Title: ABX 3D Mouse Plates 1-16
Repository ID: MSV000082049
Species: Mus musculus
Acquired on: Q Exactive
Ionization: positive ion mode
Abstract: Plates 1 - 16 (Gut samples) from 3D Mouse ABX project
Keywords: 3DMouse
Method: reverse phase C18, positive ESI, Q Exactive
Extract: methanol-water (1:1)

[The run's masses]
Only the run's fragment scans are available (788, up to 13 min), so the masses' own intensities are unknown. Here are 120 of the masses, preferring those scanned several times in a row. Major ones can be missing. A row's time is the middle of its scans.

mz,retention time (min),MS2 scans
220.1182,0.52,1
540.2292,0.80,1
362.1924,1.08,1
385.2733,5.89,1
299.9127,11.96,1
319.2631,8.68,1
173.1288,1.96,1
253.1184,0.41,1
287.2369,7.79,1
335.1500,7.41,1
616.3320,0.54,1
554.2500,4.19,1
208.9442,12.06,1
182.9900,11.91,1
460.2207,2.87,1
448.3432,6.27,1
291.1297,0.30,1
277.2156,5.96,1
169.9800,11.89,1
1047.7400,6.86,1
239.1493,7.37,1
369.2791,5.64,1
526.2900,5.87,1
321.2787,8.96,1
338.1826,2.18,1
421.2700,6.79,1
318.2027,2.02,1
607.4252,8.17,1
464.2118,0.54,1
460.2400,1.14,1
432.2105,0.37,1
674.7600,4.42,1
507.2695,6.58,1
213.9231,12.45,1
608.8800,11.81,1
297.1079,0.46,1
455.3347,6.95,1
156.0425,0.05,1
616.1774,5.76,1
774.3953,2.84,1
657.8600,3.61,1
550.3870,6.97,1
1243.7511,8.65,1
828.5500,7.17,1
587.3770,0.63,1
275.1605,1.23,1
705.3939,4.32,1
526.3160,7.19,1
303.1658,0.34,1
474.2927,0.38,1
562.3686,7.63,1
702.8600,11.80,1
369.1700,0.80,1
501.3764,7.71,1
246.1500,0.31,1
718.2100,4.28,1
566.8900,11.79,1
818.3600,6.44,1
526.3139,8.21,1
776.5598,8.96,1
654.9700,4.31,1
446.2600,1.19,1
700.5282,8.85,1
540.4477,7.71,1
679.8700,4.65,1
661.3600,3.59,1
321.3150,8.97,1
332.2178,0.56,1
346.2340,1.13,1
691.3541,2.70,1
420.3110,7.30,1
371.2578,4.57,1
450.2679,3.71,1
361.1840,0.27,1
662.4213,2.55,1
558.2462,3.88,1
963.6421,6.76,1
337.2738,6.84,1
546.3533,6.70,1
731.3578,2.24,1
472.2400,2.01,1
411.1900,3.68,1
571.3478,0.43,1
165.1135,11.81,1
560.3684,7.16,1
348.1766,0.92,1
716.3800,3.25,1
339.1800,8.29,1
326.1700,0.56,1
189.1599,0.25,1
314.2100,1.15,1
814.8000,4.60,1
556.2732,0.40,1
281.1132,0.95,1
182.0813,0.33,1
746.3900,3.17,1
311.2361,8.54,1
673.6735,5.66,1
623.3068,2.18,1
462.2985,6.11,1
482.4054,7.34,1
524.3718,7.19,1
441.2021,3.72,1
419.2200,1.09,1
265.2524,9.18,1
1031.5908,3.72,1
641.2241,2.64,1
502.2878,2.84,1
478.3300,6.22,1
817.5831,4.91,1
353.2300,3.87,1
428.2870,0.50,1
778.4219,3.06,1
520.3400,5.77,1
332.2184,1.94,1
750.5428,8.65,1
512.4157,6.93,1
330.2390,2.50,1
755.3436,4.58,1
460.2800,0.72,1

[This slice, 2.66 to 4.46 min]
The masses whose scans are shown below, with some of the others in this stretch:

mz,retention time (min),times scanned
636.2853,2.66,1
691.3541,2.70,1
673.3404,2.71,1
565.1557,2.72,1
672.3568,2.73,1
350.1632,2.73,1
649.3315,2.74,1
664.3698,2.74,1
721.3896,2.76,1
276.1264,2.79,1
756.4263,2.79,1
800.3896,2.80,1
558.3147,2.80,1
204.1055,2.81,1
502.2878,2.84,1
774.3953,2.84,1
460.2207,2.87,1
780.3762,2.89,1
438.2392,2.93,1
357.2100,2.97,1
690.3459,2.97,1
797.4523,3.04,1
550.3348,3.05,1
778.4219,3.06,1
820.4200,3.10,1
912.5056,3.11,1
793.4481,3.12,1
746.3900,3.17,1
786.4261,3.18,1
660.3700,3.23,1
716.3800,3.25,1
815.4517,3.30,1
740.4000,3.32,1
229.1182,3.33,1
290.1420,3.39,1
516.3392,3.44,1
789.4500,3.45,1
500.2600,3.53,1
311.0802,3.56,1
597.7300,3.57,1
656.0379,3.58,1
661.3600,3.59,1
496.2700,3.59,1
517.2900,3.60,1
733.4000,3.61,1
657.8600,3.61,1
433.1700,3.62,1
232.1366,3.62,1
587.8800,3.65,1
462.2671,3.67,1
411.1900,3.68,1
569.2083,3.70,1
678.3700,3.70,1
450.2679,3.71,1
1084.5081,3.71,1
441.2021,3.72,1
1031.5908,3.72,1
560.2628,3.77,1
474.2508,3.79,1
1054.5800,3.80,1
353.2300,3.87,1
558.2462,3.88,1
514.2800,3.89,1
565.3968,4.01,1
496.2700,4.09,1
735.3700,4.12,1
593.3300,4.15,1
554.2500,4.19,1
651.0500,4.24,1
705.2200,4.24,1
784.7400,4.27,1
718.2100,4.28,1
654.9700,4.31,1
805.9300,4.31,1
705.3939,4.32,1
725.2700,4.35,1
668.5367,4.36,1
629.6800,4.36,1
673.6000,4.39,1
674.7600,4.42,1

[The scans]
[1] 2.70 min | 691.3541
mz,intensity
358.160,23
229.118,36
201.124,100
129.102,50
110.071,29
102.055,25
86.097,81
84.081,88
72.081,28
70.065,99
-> Ion C29H51N6O13+, likely [M+H]+ of C29H50N6O13; structure open. Confidence 0.81.
Fragment ions: 229.118 C10H17N2O4+; 201.124 C9H17N2O3+; 110.071 C5H8N3+; 102.055 C4H8NO2+; 86.097 C5H12N+; 84.081 C5H10N+; 72.081 C4H10N+; 70.065 C4H8N+

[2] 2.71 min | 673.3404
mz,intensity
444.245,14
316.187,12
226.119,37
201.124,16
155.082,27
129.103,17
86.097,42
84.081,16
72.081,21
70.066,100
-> Fragments with one fitting formula: 155.082 C7H11N2O2+, 86.097 C5H12N+, 84.081 C5H10N+, 72.081 C4H10N+, 70.066 C4H8N+. Often a marker: 86.097 (leucine or isoleucine immonium), 84.081 (lysine or pipecolate immonium), 70.066 (proline immonium); isomers are possible.

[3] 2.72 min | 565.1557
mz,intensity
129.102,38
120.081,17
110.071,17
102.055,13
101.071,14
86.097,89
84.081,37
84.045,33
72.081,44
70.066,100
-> Fragments with one fitting formula: 120.081 C8H10N+, 110.071 C5H8N3+, 102.055 C4H8NO2+, 101.071 C4H9N2O+, 86.097 C5H12N+, 84.081 C5H10N+, 84.045 C4H6NO+, 72.081 C4H10N+, 70.066 C4H8N+. Often a marker: 120.081 (phenylalanine immonium), 110.071 (histidine immonium), 86.097 (leucine or isoleucine immonium); isomers are possible.

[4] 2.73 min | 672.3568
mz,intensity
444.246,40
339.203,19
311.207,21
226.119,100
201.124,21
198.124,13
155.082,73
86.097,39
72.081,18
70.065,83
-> Ion formula probably C29H50N7O11+. Confidence 0.62.
Fragment ions: 226.119 C10H16N3O3+; 201.124 C9H17N2O3+; 198.124 C9H16N3O2+; 155.082 C7H11N2O2+; 86.097 C5H12N+; 72.081 C4H10N+; 70.065 C4H8N+

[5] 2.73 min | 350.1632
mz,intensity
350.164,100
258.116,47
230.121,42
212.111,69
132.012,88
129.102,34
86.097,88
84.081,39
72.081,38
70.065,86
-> Ion C15H28NO6S+, likely [M+H]+ of C15H27NO6S; structure open. Confidence 0.90.
Fragment ions: 350.164 precursor; 258.116 C12H20NO3S+; 230.121 C11H20NO2S+; 212.111 C11H18NOS+; 132.012 C4H6NO2S+; 86.097 C5H12N+; 84.081 C5H10N+; 72.081 C4H10N+; 70.065 C4H8N+
Candidates for C15H27NO6S [M+H]+, with the chance of each: O=C(CCCCCCCC1NC(C(=O)O)CS1)OCC(O)CO (in silico) (21%); something else (79%)

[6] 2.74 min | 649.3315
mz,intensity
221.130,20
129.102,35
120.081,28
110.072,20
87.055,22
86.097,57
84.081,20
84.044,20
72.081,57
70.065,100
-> Ion C29H45N8O9+, likely [M+H]+ of C29H44N8O9; structure open. A better scan would help confirm this. Confidence 0.77.
Fragment ions: 221.130 C12H17N2O2+; 120.081 C8H10N+; 110.072 C5H8N3+; 87.055 C3H7N2O+; 86.097 C5H12N+; 84.081 C5H10N+; 84.044 C4H6NO+; 72.081 C4H10N+; 70.065 C4H8N+

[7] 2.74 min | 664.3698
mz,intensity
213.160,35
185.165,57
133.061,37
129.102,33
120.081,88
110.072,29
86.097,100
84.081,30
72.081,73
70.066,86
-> Ion C31H50N7O9+, likely [M+H]+ of C31H49N7O9; structure open. Confidence 0.89. Class: Carboxylic acids and derivatives.
Fragment ions: 213.160 C11H21N2O2+; 185.165 C10H21N2O+; 133.061 C4H9N2O3+; 120.081 C8H10N+; 110.072 C5H8N3+; 86.097 C5H12N+; 84.081 C5H10N+; 72.081 C4H10N+; 70.066 C4H8N+

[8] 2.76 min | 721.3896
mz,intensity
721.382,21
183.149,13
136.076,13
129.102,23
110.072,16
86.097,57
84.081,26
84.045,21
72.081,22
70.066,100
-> Fragments with one fitting formula: 136.076 C8H10NO+, 110.072 C5H8N3+, 86.097 C5H12N+, 84.081 C5H10N+, 84.045 C4H6NO+, 72.081 C4H10N+, 70.066 C4H8N+. Often a marker: 110.072 (histidine immonium), 86.097 (leucine or isoleucine immonium), 84.081 (lysine or pipecolate immonium); isomers are possible.

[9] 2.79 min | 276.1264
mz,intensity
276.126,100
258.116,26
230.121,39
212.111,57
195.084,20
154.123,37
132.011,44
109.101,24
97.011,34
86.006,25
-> Tentatively 2-(7-carboxyheptyl)-1,3-thiazolidine-4-carboxylic acid, O=C(O)CCCCCCCC1NC(C(=O)O)CS1 (C12H21NO4S, [M+H]+). Confidence 0.68.
Fragment ions: 276.126 precursor; 258.116 C12H20NO3S+; 230.121 C11H20NO2S+; 212.111 C11H18NOS+; 195.084 C11H15OS+; 154.123 C9H16NO+; 132.011 C4H6NO2S+; 109.101 C8H13+; 97.011 C5H5S+; 86.006 C3H4NS+
Candidates for C12H21NO4S [M+H]+, with the chance of each: 2-(7-carboxyheptyl)-1,3-thiazolidine-4-carboxylic acid, O=C(O)CCCCCCCC1NC(C(=O)O)CS1 (68%); something else (32%)

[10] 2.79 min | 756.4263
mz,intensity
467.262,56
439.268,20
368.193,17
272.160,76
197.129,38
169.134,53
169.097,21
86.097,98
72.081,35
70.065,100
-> Fragments with one fitting formula: 86.097 C5H12N+, 72.081 C4H10N+, 70.065 C4H8N+. Often a marker: 86.097 (leucine or isoleucine immonium), 70.065 (proline immonium); isomers are possible.

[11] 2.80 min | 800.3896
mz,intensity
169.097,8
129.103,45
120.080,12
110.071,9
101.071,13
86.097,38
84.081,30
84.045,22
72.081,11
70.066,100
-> Fragments with one fitting formula: 120.080 C8H10N+, 110.071 C5H8N3+, 101.071 C4H9N2O+, 86.097 C5H12N+, 84.081 C5H10N+, 84.045 C4H6NO+, 72.081 C4H10N+, 70.066 C4H8N+. Often a marker: 86.097 (leucine or isoleucine immonium), 84.081 (lysine or pipecolate immonium), 84.045 (glutamate or glutamine fragment); isomers are possible.

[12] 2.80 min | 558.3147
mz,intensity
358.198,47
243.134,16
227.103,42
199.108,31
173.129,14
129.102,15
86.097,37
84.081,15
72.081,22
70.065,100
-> Ion C25H44N5O9+, likely [M+H]+ of C25H43N5O9; structure open. Confidence 0.80.
Fragment ions: 358.198 C16H28N3O6+; 243.134 C11H19N2O4+; 227.103 C10H15N2O4+; 199.108 C9H15N2O3+; 173.129 C8H17N2O2+; 86.097 C5H12N+; 84.081 C5H10N+; 72.081 C4H10N+; 70.065 C4H8N+

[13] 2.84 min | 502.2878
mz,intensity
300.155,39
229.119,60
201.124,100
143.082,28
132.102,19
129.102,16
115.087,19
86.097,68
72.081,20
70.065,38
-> Ion C22H40N5O8+, likely [M+H]+ of C22H39N5O8; structure open. Confidence 0.81.
Fragment ions: 300.155 C13H22N3O5+; 229.119 C10H17N2O4+; 201.124 C9H17N2O3+; 143.082 C6H11N2O2+; 132.102 C6H14NO2+; 115.087 C5H11N2O+; 86.097 C5H12N+; 72.081 C4H10N+; 70.065 C4H8N+

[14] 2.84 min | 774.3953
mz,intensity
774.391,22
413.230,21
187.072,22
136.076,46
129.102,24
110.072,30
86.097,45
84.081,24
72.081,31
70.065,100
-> Fragments with one fitting formula: 136.076 C8H10NO+, 110.072 C5H8N3+, 86.097 C5H12N+, 84.081 C5H10N+, 72.081 C4H10N+, 70.065 C4H8N+. Often a marker: 136.076 (tyrosine immonium), 110.072 (histidine immonium), 86.097 (leucine or isoleucine immonium); isomers are possible.

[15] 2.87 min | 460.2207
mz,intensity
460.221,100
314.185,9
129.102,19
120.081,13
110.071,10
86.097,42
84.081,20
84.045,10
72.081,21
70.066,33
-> Ion C25H31N3NaO4+, likely [M+Na]+ of C25H31N3O4; structure open. Confidence 0.75.
Fragment ions: 460.221 precursor; 314.185 C16H25N3NaO2+; 120.081 C8H10N+; 110.071 C5H8N3+; 86.097 C5H12N+; 84.081 C5H10N+; 84.045 C4H6NO+; 72.081 C4H10N+; 70.066 C4H8N+
Candidates for C25H31N3O4 [M+Na]+, with the chance of each: Dicoumaroyl Spermidine, O=C(C=Cc1ccc(O)cc1)NCCCCNCCCNC(=O)C=Cc1ccc(O)cc1 (14%); O=C1CC(c2ccc(O)cc2)NCCCN(C(=O)C=Cc2ccc(O)cc2)CCCCN1 (13%); Lunarine, O=C1CCC23C=CC(=O)NCCCCNCCCNC(=O)C=Cc4ccc(c2c4)OC3C1 (8%); something else (65%)

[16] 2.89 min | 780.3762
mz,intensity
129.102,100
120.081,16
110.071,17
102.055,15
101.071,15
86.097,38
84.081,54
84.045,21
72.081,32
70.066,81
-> Fragments with one fitting formula: 120.081 C8H10N+, 110.071 C5H8N3+, 102.055 C4H8NO2+, 101.071 C4H9N2O+, 86.097 C5H12N+, 84.081 C5H10N+, 84.045 C4H6NO+, 72.081 C4H10N+, 70.066 C4H8N+. Often a marker: 120.081 (phenylalanine immonium), 110.071 (histidine immonium), 86.097 (leucine or isoleucine immonium); isomers are possible.

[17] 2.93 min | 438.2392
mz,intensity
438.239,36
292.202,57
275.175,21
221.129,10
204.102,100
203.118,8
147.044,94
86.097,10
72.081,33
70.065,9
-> Elutes with scan 15, and together they fit one molecule, C25H31N3O4, as [M+Na]+ there and [M+H]+ here. Formula C25H31N3O4, ion [M+H]+. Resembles Dicoumaroyl Spermidine (Oc1ccc(C=CC(=O)NCCCCNCCCNC(=O)C=Cc2ccc(O)cc2)cc1) but not peak for peak; possibly an isomer.
Fragment ions: 438.239 precursor; 292.202 C16H26N3O2+; 275.175 C16H23N2O2+; 221.129 C12H17N2O2+; 204.102 C12H14NO2+; 203.118 C12H15N2O+; 147.044 C9H7O2+; 72.081 C4H10N+

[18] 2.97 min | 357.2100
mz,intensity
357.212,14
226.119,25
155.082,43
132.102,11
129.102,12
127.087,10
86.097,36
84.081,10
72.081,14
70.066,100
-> Fragments with one fitting formula: 155.082 C7H11N2O2+, 132.102 C6H14NO2+, 86.097 C5H12N+, 84.081 C5H10N+, 72.081 C4H10N+, 70.066 C4H8N+. Often a marker: 86.097 (leucine or isoleucine immonium), 70.066 (proline immonium); isomers are possible.

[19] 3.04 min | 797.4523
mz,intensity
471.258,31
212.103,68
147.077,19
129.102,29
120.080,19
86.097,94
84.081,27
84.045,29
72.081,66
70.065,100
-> Ion C35H61N10O11+, likely [M+H]+ of C35H60N10O11; structure open. Confidence 0.75.
Fragment ions: 212.103 C9H14N3O3+; 147.077 C5H11N2O3+; 120.080 C8H10N+; 86.097 C5H12N+; 84.081 C5H10N+; 84.045 C4H6NO+; 72.081 C4H10N+; 70.065 C4H8N+

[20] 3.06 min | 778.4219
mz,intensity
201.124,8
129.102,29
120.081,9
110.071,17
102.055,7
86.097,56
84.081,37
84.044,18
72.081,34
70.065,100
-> Fragments with one fitting formula: 120.081 C8H10N+, 110.071 C5H8N3+, 102.055 C4H8NO2+, 86.097 C5H12N+, 84.081 C5H10N+, 84.044 C4H6NO+, 72.081 C4H10N+, 70.065 C4H8N+. Often a marker: 110.071 (histidine immonium), 86.097 (leucine or isoleucine immonium), 84.081 (lysine or pipecolate immonium); isomers are possible.

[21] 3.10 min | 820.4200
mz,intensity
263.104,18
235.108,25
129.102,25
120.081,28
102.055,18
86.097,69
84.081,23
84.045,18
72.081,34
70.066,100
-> Fragments with one fitting formula: 120.081 C8H10N+, 102.055 C4H8NO2+, 86.097 C5H12N+, 84.081 C5H10N+, 84.045 C4H6NO+, 72.081 C4H10N+, 70.066 C4H8N+. Often a marker: 120.081 (phenylalanine immonium), 86.097 (leucine or isoleucine immonium), 84.081 (lysine or pipecolate immonium); isomers are possible.

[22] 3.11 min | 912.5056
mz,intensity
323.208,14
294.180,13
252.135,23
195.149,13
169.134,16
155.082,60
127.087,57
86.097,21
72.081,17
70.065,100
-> Fragments with one fitting formula: 169.134 C9H17N2O+, 155.082 C7H11N2O2+, 127.087 C6H11N2O+, 86.097 C5H12N+, 72.081 C4H10N+, 70.065 C4H8N+. Often a marker: 86.097 (leucine or isoleucine immonium), 70.065 (proline immonium); isomers are possible.

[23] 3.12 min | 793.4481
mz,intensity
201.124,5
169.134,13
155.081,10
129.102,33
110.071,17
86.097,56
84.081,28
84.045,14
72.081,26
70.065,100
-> Fragments with one fitting formula: 110.071 C5H8N3+, 86.097 C5H12N+, 84.081 C5H10N+, 84.045 C4H6NO+, 72.081 C4H10N+, 70.065 C4H8N+. Often a marker: 110.071 (histidine immonium), 86.097 (leucine or isoleucine immonium), 84.081 (lysine or pipecolate immonium); isomers are possible.

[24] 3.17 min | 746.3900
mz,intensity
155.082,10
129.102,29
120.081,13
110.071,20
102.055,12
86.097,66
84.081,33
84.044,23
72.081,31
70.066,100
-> Fragments with one fitting formula: 155.082 C7H11N2O2+, 120.081 C8H10N+, 110.071 C5H8N3+, 102.055 C4H8NO2+, 86.097 C5H12N+, 84.081 C5H10N+, 84.044 C4H6NO+, 72.081 C4H10N+, 70.066 C4H8N+. Often a marker: 110.071 (histidine immonium), 86.097 (leucine or isoleucine immonium), 84.081 (lysine or pipecolate immonium); isomers are possible.

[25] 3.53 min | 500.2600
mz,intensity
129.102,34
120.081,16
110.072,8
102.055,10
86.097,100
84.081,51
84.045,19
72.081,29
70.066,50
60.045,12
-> Candidate ion formulas, none certain: C23H38N3O9+ 0.11. Fragments with one fitting formula: 120.081 C8H10N+, 102.055 C4H8NO2+, 86.097 C5H12N+, 84.081 C5H10N+, 84.045 C4H6NO+, 72.081 C4H10N+, 70.066 C4H8N+, 60.045 C2H6NO+. Often a marker: 120.081 (phenylalanine immonium), 86.097 (leucine or isoleucine immonium), 84.081 (lysine or pipecolate immonium); isomers are possible.

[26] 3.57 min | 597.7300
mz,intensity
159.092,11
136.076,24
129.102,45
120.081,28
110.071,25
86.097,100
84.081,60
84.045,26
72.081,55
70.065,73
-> Fragments with one fitting formula: 159.092 C10H11N2+, 136.076 C8H10NO+, 120.081 C8H10N+, 110.071 C5H8N3+, 86.097 C5H12N+, 84.081 C5H10N+, 84.045 C4H6NO+, 72.081 C4H10N+, 70.065 C4H8N+. Often a marker: 136.076 (tyrosine immonium), 120.081 (phenylalanine immonium), 110.071 (histidine immonium); isomers are possible.

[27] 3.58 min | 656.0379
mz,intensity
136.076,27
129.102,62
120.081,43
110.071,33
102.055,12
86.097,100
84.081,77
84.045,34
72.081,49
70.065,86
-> Fragments with one fitting formula: 136.076 C8H10NO+, 120.081 C8H10N+, 110.071 C5H8N3+, 102.055 C4H8NO2+, 86.097 C5H12N+, 84.081 C5H10N+, 84.045 C4H6NO+, 72.081 C4H10N+, 70.065 C4H8N+. Often a marker: 136.076 (tyrosine immonium), 120.081 (phenylalanine immonium), 110.071 (histidine immonium); isomers are possible.

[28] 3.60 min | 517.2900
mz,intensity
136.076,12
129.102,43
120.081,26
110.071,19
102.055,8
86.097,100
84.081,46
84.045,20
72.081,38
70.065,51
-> Candidate ion formulas, none certain: C28H41N2O7+ 0.15. Fragments with one fitting formula: 136.076 C8H10NO+, 120.081 C8H10N+, 110.071 C5H8N3+, 102.055 C4H8NO2+, 86.097 C5H12N+, 84.081 C5H10N+, 84.045 C4H6NO+, 72.081 C4H10N+, 70.065 C4H8N+. Often a marker: 120.081 (phenylalanine immonium), 110.071 (histidine immonium), 86.097 (leucine or isoleucine immonium); isomers are possible.

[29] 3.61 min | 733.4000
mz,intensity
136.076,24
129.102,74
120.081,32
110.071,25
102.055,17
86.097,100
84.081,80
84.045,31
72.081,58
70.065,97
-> Fragments with one fitting formula: 136.076 C8H10NO+, 120.081 C8H10N+, 110.071 C5H8N3+, 102.055 C4H8NO2+, 86.097 C5H12N+, 84.081 C5H10N+, 84.045 C4H6NO+, 72.081 C4H10N+, 70.065 C4H8N+. Often a marker: 136.076 (tyrosine immonium), 120.081 (phenylalanine immonium), 110.071 (histidine immonium); isomers are possible.

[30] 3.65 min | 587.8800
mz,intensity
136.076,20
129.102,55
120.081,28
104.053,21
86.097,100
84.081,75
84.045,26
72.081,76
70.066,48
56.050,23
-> Fragments with one fitting formula: 136.076 C8H10NO+, 120.081 C8H10N+, 86.097 C5H12N+, 84.081 C5H10N+, 84.045 C4H6NO+, 72.081 C4H10N+, 70.066 C4H8N+, 56.050 C3H6N+. Often a marker: 136.076 (tyrosine immonium), 120.081 (phenylalanine immonium), 86.097 (leucine or isoleucine immonium); isomers are possible.

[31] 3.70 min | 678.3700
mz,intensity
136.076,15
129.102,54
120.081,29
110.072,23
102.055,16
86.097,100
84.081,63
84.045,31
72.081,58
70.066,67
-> Fragments with one fitting formula: 136.076 C8H10NO+, 120.081 C8H10N+, 110.072 C5H8N3+, 102.055 C4H8NO2+, 86.097 C5H12N+, 84.081 C5H10N+, 84.045 C4H6NO+, 72.081 C4H10N+, 70.066 C4H8N+. Often a marker: 120.081 (phenylalanine immonium), 110.072 (histidine immonium), 86.097 (leucine or isoleucine immonium); isomers are possible.

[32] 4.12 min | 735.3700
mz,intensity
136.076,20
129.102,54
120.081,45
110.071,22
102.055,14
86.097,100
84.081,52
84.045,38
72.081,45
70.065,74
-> Candidate ion formulas, none certain: C37H55N2O13+ 0.12. Fragments with one fitting formula: 136.076 C8H10NO+, 120.081 C8H10N+, 110.071 C5H8N3+, 102.055 C4H8NO2+, 86.097 C5H12N+, 84.081 C5H10N+, 84.045 C4H6NO+, 72.081 C4H10N+, 70.065 C4H8N+. Often a marker: 136.076 (tyrosine immonium), 120.081 (phenylalanine immonium), 110.071 (histidine immonium); isomers are possible.

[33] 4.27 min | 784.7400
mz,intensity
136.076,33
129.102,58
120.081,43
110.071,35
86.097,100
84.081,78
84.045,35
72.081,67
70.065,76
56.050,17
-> Fragments with one fitting formula: 136.076 C8H10NO+, 120.081 C8H10N+, 110.071 C5H8N3+, 86.097 C5H12N+, 84.081 C5H10N+, 84.045 C4H6NO+, 72.081 C4H10N+, 70.065 C4H8N+, 56.050 C3H6N+. Often a marker: 136.076 (tyrosine immonium), 120.081 (phenylalanine immonium), 110.071 (histidine immonium); isomers are possible.

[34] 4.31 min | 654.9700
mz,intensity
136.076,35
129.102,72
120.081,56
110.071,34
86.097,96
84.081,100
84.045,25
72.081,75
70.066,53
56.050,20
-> Fragments with one fitting formula: 136.076 C8H10NO+, 120.081 C8H10N+, 110.071 C5H8N3+, 86.097 C5H12N+, 84.081 C5H10N+, 84.045 C4H6NO+, 72.081 C4H10N+, 70.066 C4H8N+, 56.050 C3H6N+. Often a marker: 136.076 (tyrosine immonium), 120.081 (phenylalanine immonium), 110.071 (histidine immonium); isomers are possible.

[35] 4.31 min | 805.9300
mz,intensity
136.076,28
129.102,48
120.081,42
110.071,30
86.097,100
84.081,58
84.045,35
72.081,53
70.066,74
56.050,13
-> Fragments with one fitting formula: 136.076 C8H10NO+, 120.081 C8H10N+, 110.071 C5H8N3+, 86.097 C5H12N+, 84.081 C5H10N+, 84.045 C4H6NO+, 72.081 C4H10N+, 70.066 C4H8N+, 56.050 C3H6N+. Often a marker: 136.076 (tyrosine immonium), 120.081 (phenylalanine immonium), 110.071 (histidine immonium); isomers are possible.

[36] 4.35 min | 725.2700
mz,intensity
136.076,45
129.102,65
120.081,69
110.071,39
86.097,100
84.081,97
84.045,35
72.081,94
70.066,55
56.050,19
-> Candidate ion formulas, none certain: C40H41N2O11+ 0.09. Fragments with one fitting formula: 136.076 C8H10NO+, 120.081 C8H10N+, 110.071 C5H8N3+, 86.097 C5H12N+, 84.081 C5H10N+, 84.045 C4H6NO+, 72.081 C4H10N+, 70.066 C4H8N+, 56.050 C3H6N+. Often a marker: 136.076 (tyrosine immonium), 120.081 (phenylalanine immonium), 110.071 (histidine immonium); isomers are possible.

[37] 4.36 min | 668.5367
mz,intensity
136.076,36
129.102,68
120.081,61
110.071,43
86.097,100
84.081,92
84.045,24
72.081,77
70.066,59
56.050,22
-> Candidate ion formulas, none certain: C41H70N3O4+ 0.37. Fragments with one fitting formula: 136.076 C8H10NO+, 120.081 C8H10N+, 110.071 C5H8N3+, 86.097 C5H12N+, 84.081 C5H10N+, 84.045 C4H6NO+, 72.081 C4H10N+, 70.066 C4H8N+, 56.050 C3H6N+. Often a marker: 136.076 (tyrosine immonium), 120.081 (phenylalanine immonium), 110.071 (histidine immonium); isomers are possible.

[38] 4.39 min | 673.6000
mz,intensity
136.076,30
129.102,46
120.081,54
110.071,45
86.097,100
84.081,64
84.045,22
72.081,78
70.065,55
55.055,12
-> Candidate ion formulas, none certain: C41H77N4O3+ 0.17. Fragments with one fitting formula: 136.076 C8H10NO+, 120.081 C8H10N+, 110.071 C5H8N3+, 86.097 C5H12N+, 84.081 C5H10N+, 84.045 C4H6NO+, 72.081 C4H10N+, 70.065 C4H8N+, 55.055 C4H7+. Often a marker: 136.076 (tyrosine immonium), 120.081 (phenylalanine immonium), 110.071 (histidine immonium); isomers are possible.

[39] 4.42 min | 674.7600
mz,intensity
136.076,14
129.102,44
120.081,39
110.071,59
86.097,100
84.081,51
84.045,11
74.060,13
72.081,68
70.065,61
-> Fragments with one fitting formula: 136.076 C8H10NO+, 120.081 C8H10N+, 110.071 C5H8N3+, 86.097 C5H12N+, 84.081 C5H10N+, 84.045 C4H6NO+, 74.060 C3H8NO+, 72.081 C4H10N+, 70.065 C4H8N+. Often a marker: 120.081 (phenylalanine immonium), 110.071 (histidine immonium), 86.097 (leucine or isoleucine immonium); isomers are possible.

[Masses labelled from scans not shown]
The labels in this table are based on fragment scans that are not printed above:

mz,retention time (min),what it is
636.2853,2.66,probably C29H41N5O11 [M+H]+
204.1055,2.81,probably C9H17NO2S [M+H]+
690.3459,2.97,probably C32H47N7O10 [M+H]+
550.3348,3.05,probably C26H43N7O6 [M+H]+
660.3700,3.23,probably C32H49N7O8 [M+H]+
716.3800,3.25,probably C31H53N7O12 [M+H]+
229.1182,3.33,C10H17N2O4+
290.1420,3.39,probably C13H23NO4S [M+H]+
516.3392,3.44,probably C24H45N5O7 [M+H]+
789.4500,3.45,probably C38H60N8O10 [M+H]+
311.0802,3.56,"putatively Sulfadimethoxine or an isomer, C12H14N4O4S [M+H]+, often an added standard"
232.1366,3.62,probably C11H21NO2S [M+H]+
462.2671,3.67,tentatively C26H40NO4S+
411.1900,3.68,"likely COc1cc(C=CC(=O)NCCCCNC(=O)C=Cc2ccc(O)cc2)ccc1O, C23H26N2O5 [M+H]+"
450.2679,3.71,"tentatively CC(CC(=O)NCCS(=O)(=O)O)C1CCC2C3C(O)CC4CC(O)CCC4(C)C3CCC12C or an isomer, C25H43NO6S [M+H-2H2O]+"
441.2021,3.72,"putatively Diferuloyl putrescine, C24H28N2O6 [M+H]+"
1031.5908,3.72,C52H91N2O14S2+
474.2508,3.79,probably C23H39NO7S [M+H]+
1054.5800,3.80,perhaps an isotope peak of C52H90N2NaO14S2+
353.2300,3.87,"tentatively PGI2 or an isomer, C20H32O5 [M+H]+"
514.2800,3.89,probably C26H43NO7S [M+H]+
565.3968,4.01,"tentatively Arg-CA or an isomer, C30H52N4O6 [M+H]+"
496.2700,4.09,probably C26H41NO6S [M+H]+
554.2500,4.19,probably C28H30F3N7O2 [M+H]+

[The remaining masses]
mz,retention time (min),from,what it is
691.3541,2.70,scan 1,probably C29H50N6O13 [M+H]+
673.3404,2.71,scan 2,unknown
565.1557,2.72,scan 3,unknown
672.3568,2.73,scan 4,tentatively C29H50N7O11+
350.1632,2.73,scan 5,probably C15H27NO6S [M+H]+
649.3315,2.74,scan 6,probably C29H44N8O9 [M+H]+
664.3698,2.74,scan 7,probably C31H49N7O9 [M+H]+
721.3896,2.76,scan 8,unknown
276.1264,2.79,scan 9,"tentatively 2-(7-carboxyheptyl)-1,3-thiazolidine-4-carboxylic acid, C12H21NO4S [M+H]+"
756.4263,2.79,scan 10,unknown
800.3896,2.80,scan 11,unknown
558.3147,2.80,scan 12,probably C25H43N5O9 [M+H]+
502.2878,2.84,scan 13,probably C22H39N5O8 [M+H]+
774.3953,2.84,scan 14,unknown
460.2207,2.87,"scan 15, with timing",probably [M+Na]+ of the molecule that gives 438.2392 (tentatively Dicoumaroyl Spermidine or an isomer)
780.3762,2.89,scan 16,unknown
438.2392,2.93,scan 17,"tentatively Dicoumaroyl Spermidine or an isomer, C25H31N3O4 [M+H]+"
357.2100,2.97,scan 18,unknown
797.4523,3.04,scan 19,probably C35H60N10O11 [M+H]+
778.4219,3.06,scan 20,unknown
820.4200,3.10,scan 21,unknown
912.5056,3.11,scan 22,unknown
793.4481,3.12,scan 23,unknown
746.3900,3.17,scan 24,unknown
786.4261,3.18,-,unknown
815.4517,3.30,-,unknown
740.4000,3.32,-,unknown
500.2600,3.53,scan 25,unknown
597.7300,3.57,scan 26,unknown
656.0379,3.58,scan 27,unknown
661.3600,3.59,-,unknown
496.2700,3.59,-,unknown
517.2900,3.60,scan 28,unknown
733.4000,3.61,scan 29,unknown
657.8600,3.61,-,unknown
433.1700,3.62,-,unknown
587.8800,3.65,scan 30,unknown
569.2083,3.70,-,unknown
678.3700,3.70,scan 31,unknown
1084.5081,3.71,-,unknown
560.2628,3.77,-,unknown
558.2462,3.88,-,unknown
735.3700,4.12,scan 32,unknown
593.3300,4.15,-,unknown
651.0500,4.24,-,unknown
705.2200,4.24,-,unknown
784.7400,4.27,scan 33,unknown
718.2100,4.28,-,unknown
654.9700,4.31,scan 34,unknown
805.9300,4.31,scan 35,unknown
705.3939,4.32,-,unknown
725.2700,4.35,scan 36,unknown
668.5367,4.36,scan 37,unknown
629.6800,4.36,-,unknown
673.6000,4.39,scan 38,unknown
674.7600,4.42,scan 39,unknown

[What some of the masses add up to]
- At 2.93 min, 2 masses probably come from one molecule, tentatively Dicoumaroyl Spermidine or an isomer (C25H31N3O4): 438.2392 [M+H]+ and 460.2207 [M+Na]+.